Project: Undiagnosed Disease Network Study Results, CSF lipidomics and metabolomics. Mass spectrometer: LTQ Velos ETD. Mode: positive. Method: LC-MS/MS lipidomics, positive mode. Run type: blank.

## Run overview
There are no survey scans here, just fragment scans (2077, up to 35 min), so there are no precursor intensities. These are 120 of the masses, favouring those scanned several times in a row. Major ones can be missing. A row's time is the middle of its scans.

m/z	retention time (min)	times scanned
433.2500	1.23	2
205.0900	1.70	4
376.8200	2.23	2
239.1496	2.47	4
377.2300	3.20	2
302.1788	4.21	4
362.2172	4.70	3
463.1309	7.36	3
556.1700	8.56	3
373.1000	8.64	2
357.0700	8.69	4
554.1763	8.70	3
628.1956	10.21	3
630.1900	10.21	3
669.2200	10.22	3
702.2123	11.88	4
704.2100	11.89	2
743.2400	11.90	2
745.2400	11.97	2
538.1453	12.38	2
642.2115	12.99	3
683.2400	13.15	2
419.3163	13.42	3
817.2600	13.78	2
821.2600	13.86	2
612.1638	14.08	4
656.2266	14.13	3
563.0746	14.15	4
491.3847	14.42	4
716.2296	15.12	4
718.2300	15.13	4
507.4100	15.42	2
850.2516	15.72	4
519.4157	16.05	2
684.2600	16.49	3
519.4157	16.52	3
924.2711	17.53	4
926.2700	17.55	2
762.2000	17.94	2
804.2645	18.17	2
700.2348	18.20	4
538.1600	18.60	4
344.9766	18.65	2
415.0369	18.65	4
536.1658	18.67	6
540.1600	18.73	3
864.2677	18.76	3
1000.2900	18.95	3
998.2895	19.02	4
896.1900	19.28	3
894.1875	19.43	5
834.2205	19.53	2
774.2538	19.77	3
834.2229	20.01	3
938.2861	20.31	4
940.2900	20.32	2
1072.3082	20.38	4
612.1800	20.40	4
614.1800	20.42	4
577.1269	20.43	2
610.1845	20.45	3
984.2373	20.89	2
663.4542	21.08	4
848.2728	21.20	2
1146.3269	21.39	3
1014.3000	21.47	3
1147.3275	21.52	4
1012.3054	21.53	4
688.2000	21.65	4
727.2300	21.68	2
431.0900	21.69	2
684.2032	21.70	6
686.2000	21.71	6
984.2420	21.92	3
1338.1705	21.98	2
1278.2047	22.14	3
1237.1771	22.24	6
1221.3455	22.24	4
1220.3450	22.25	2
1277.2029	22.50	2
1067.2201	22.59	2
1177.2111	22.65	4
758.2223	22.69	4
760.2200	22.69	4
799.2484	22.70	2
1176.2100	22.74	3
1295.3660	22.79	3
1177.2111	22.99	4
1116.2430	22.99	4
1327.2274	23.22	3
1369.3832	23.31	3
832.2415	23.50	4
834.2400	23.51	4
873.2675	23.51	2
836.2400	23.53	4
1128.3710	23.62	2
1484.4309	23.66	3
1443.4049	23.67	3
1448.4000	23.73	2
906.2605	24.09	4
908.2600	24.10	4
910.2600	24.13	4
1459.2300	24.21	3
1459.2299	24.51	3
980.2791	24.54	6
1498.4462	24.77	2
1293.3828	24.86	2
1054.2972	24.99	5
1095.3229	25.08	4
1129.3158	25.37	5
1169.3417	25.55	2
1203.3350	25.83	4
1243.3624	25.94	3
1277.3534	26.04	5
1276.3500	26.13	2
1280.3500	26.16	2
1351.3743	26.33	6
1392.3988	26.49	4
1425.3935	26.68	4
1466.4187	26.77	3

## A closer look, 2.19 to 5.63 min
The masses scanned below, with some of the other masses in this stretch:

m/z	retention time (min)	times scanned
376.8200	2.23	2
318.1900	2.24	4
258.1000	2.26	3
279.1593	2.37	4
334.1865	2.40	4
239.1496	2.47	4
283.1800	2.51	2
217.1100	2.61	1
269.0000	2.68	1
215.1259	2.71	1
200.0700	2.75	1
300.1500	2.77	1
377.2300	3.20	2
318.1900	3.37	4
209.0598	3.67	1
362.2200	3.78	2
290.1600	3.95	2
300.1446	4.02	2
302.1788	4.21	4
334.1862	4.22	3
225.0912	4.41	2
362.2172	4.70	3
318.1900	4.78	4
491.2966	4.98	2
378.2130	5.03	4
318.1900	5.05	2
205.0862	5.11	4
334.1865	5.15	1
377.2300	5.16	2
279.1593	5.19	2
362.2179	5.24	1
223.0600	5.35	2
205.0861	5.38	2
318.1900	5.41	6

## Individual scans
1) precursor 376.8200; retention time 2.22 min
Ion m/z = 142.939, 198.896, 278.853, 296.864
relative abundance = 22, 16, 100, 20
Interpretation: Likely inorganic or metal-containing ion.

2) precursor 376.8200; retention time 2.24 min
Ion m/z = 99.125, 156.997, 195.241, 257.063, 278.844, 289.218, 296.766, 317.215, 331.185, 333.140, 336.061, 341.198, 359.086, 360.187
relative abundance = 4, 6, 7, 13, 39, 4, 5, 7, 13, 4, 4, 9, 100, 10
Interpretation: Likely inorganic or metal-containing ion. This scan alone may not settle the call.

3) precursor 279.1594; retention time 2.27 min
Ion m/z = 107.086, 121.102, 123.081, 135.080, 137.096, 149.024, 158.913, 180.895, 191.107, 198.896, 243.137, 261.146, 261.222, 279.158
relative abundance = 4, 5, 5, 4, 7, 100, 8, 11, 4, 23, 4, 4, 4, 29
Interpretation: Likely formula C16H22O4 ([M+H]+, ion C16H23O4+).
Peaks:
- 279.158 C16H23O4+ (precursor)
- 149.024 C8H5O3+
- 137.096 C9H13O+
- 123.081 C8H11O+
- 121.102 C9H13+

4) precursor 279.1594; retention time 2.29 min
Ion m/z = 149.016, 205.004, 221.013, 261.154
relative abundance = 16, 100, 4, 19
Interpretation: Ion formula C16H23O4+; adduct and structure open. This scan alone may not settle the call. Much of the strong signal is not assigned to this ion.

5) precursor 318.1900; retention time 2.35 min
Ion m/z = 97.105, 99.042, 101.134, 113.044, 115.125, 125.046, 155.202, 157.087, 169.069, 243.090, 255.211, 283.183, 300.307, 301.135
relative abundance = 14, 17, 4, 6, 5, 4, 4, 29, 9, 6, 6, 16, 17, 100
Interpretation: Ion formula C15H28NO6+; adduct and structure open. This scan alone may not settle the call. Much of the strong signal is not assigned to this ion.

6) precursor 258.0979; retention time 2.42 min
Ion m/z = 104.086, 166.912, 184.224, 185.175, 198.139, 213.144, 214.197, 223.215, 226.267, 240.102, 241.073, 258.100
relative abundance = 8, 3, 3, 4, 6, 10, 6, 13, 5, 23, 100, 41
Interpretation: Mass differences fit NH3 to 241.073.

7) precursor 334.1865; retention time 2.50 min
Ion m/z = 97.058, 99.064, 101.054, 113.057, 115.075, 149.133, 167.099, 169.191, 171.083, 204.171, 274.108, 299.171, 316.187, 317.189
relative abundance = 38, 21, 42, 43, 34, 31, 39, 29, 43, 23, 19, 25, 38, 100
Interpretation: Ion formula C15H28NO7+; adduct and structure open. This scan alone may not settle the call. Much of the strong signal is not assigned to this ion.

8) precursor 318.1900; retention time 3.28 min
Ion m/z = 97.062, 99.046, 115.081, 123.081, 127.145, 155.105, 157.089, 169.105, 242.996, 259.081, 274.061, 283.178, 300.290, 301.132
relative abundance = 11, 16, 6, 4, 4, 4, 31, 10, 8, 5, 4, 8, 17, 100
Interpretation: Ion formula C15H28NO6+; adduct and structure open. This scan alone may not settle the call. Much of the strong signal is not assigned to this ion.

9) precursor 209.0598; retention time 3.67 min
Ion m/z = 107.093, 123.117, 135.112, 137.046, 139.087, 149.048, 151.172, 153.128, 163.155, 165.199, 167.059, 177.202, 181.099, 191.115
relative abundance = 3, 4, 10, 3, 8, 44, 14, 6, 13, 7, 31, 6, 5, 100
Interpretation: Unassigned.

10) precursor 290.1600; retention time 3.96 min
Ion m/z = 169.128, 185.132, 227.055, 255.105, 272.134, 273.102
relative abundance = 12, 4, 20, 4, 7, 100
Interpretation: Ion formula C13H24NO6+; adduct and structure open. This scan alone may not settle the call. Much of the strong signal is not assigned to this ion.

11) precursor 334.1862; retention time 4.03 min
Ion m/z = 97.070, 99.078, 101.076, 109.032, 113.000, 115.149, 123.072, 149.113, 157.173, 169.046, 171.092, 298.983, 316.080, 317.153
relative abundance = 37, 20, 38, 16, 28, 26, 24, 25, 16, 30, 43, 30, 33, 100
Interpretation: Fragments with one fitting formula: 115.149 C8H19+.

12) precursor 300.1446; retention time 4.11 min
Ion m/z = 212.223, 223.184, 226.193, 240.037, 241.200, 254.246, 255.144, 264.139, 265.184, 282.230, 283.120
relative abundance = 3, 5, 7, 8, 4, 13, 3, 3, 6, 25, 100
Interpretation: Candidate ion formulas, none certain: C14H22NO6+, score 0.31.

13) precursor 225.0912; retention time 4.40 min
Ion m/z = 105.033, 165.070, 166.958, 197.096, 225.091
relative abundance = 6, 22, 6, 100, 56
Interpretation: Tentatively methyl 2-hydroxy-2,2-diphenylacetate, COC(=O)C(O)(c1ccccc1)c1ccccc1 (C15H14O3, [M+H-H2O]+).
Possible structures for C15H14O3 [M+H-H2O]+ (probability):
- methyl 2-hydroxy-2,2-diphenylacetate, COC(=O)C(O)(c1ccccc1)c1ccccc1, p=69%
- other, p=31%
Peaks:
- 225.091 C15H13O2+ (precursor)
- 197.096 C14H13O+
- 165.070 C13H9+
- 105.033 C7H5O+

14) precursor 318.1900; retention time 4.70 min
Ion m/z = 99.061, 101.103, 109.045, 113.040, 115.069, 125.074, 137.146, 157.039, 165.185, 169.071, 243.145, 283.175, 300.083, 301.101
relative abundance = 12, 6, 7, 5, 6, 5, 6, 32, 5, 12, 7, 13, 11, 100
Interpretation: Ion formula C15H28NO6+; adduct and structure open. This scan alone may not settle the call. Much of the strong signal is not assigned to this ion.

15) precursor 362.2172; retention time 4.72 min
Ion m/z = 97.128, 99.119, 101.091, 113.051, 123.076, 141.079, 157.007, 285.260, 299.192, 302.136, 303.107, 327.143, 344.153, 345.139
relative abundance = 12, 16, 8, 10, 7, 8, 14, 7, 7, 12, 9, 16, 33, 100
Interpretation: Ion formula C17H32NO7+; adduct and structure open. This scan alone may not settle the call. Much of the strong signal is not assigned to this ion.

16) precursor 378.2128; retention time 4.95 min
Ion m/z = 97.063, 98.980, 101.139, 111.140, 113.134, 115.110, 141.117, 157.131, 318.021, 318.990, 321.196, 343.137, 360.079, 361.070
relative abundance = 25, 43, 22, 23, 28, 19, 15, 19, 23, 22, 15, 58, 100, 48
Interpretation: Unassigned.

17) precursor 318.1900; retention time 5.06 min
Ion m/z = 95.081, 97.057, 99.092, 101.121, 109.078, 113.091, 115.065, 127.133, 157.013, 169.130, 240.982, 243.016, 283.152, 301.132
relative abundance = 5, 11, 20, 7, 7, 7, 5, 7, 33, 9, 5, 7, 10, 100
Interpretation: Ion formula C15H28NO6+; adduct and structure open. This scan alone may not settle the call. Much of the strong signal is not assigned to this ion.

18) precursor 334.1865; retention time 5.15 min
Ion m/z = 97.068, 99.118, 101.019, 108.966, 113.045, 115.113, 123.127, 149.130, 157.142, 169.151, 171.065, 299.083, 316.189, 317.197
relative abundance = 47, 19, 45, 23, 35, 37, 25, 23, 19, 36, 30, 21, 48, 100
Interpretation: Fragments with one fitting formula: 115.113 C7H15O+, 99.118 C7H15+.

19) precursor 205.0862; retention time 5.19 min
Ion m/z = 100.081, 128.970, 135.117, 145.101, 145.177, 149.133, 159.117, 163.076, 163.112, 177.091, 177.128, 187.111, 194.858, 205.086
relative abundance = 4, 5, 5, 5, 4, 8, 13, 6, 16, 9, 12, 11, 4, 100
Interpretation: Tentative composition C12H13O3+. This scan alone may not settle the call.

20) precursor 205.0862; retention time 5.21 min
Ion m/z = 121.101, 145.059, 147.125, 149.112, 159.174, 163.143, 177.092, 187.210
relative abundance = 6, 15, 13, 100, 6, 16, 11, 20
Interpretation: Tentative composition C12H13O3+. This scan alone may not settle the call. Much of the strong signal is not assigned to this ion.

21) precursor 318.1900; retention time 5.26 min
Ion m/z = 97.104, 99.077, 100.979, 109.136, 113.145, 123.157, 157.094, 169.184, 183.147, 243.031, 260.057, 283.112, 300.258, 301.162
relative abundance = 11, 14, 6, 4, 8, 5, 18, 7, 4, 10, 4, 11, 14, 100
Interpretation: Ion formula C15H28NO6+; adduct and structure open. This scan alone may not settle the call.

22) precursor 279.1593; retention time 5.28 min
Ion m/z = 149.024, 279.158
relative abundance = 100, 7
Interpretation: Tentatively Dibutyl phthalate, CCCCOC(=O)c1ccccc1C(=O)OCCCC or a related isomer (C16H22O4, [M+H]+). Likely class: Benzene and substituted derivatives.
Peaks:
- 279.158 C16H23O4+ (precursor)
- 149.024 C8H5O3+

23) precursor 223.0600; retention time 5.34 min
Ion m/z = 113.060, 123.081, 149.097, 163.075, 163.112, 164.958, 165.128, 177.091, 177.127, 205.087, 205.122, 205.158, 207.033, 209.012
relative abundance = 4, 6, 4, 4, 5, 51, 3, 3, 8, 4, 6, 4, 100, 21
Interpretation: Reads as magnesium adduct ion (MgC5H15N2O4S+).

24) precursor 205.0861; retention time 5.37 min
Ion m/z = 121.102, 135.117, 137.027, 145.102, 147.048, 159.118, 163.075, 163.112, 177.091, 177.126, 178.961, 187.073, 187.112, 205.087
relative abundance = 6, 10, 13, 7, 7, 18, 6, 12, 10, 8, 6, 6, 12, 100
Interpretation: Tentative composition C12H13O3+. This scan alone may not settle the call.

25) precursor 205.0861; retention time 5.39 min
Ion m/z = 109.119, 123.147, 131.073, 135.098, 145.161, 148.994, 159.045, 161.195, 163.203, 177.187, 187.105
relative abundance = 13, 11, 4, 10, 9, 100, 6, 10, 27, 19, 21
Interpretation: Tentative composition C12H13O3+. This scan alone may not settle the call. Much of the strong signal is not assigned to this ion.

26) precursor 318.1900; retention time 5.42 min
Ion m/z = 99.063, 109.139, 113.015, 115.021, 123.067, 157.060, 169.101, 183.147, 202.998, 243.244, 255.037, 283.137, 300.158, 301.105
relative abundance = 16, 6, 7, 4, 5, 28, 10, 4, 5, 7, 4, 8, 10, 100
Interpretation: Ion formula C15H28NO6+; adduct and structure open. This scan alone may not settle the call. Much of the strong signal is not assigned to this ion.

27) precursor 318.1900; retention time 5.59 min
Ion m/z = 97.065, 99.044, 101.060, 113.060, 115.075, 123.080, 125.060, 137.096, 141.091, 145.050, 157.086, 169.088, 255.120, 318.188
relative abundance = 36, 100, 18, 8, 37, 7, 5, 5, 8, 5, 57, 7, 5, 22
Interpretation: Likely formula C15H24O6 ([M+NH4]+, ion C15H28NO6+).
Possible structures for C15H24O6 [M+NH4]+ (probability):
- CC=COC1C(C2COC(C)(C)O2)OC2OC(C)(C)OC21, p=11%
- other, p=89%
Peaks:
- 318.188 C15H28NO6+ (precursor)
- 157.086 C8H13O3+
- 145.050 C6H9O4+
- 141.091 C8H13O2+
- 137.096 C9H13O+
- 125.060 C7H9O2+
- 123.080 C8H11O+
- 115.075 C6H11O2+
- 113.060 C6H9O2+
- 101.060 C5H9O2+
- 99.044 C5H7O2+
- 97.065 C6H9O+

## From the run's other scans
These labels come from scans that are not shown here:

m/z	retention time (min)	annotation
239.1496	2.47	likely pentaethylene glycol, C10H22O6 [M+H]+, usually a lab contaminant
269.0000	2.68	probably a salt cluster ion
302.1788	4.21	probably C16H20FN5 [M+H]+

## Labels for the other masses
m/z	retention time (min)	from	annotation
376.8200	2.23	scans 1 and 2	probably an inorganic or metal-containing ion
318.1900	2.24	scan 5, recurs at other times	probably C15H28NO6+ (the spectrum may be mixed) (perhaps background, or a peak's tail)
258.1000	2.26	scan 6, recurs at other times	no label (perhaps background, or a peak's tail)
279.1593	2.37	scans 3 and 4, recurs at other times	probably C16H22O4 [M+H]+ (perhaps background, or a peak's tail)
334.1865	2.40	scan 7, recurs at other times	probably C15H28NO7+ (the spectrum may be mixed) (perhaps background, or a peak's tail)
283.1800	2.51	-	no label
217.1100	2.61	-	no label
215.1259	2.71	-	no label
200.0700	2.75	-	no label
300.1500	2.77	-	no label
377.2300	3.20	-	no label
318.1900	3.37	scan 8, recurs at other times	probably C15H28NO6+ (the spectrum may be mixed) (perhaps background, or a peak's tail)
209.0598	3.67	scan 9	no label
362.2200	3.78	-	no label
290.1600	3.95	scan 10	probably C13H24NO6+ (the spectrum may be mixed)
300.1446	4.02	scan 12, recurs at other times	no label (perhaps background, or a peak's tail)
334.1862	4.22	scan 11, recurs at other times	no label (perhaps background, or a peak's tail)
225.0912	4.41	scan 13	tentatively methyl 2-hydroxy-2,2-diphenylacetate, C15H14O3 [M+H-H2O]+
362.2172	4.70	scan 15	probably C17H32NO7+ (the spectrum may be mixed)
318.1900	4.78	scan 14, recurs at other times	probably C15H28NO6+ (the spectrum may be mixed) (perhaps background, or a peak's tail)
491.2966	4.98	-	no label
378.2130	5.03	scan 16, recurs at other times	no label (perhaps background, or a peak's tail)
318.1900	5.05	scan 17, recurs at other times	probably C15H28NO6+ (the spectrum may be mixed) (perhaps background, or a peak's tail)
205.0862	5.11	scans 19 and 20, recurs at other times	tentatively C12H13O3+ (perhaps background, or a peak's tail)
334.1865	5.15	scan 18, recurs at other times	no label (perhaps background, or a peak's tail)
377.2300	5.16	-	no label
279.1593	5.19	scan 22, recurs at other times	tentatively Dibutyl phthalate or an isomer, C16H22O4 [M+H]+, usually a lab contaminant (perhaps background, or a peak's tail)
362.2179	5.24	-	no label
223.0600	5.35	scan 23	probably a magnesium adduct ion
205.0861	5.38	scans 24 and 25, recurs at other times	tentatively C12H13O3+ (perhaps background, or a peak's tail)
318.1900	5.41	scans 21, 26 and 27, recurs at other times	probably C15H24O6 [M+NH4]+ (perhaps background, or a peak's tail)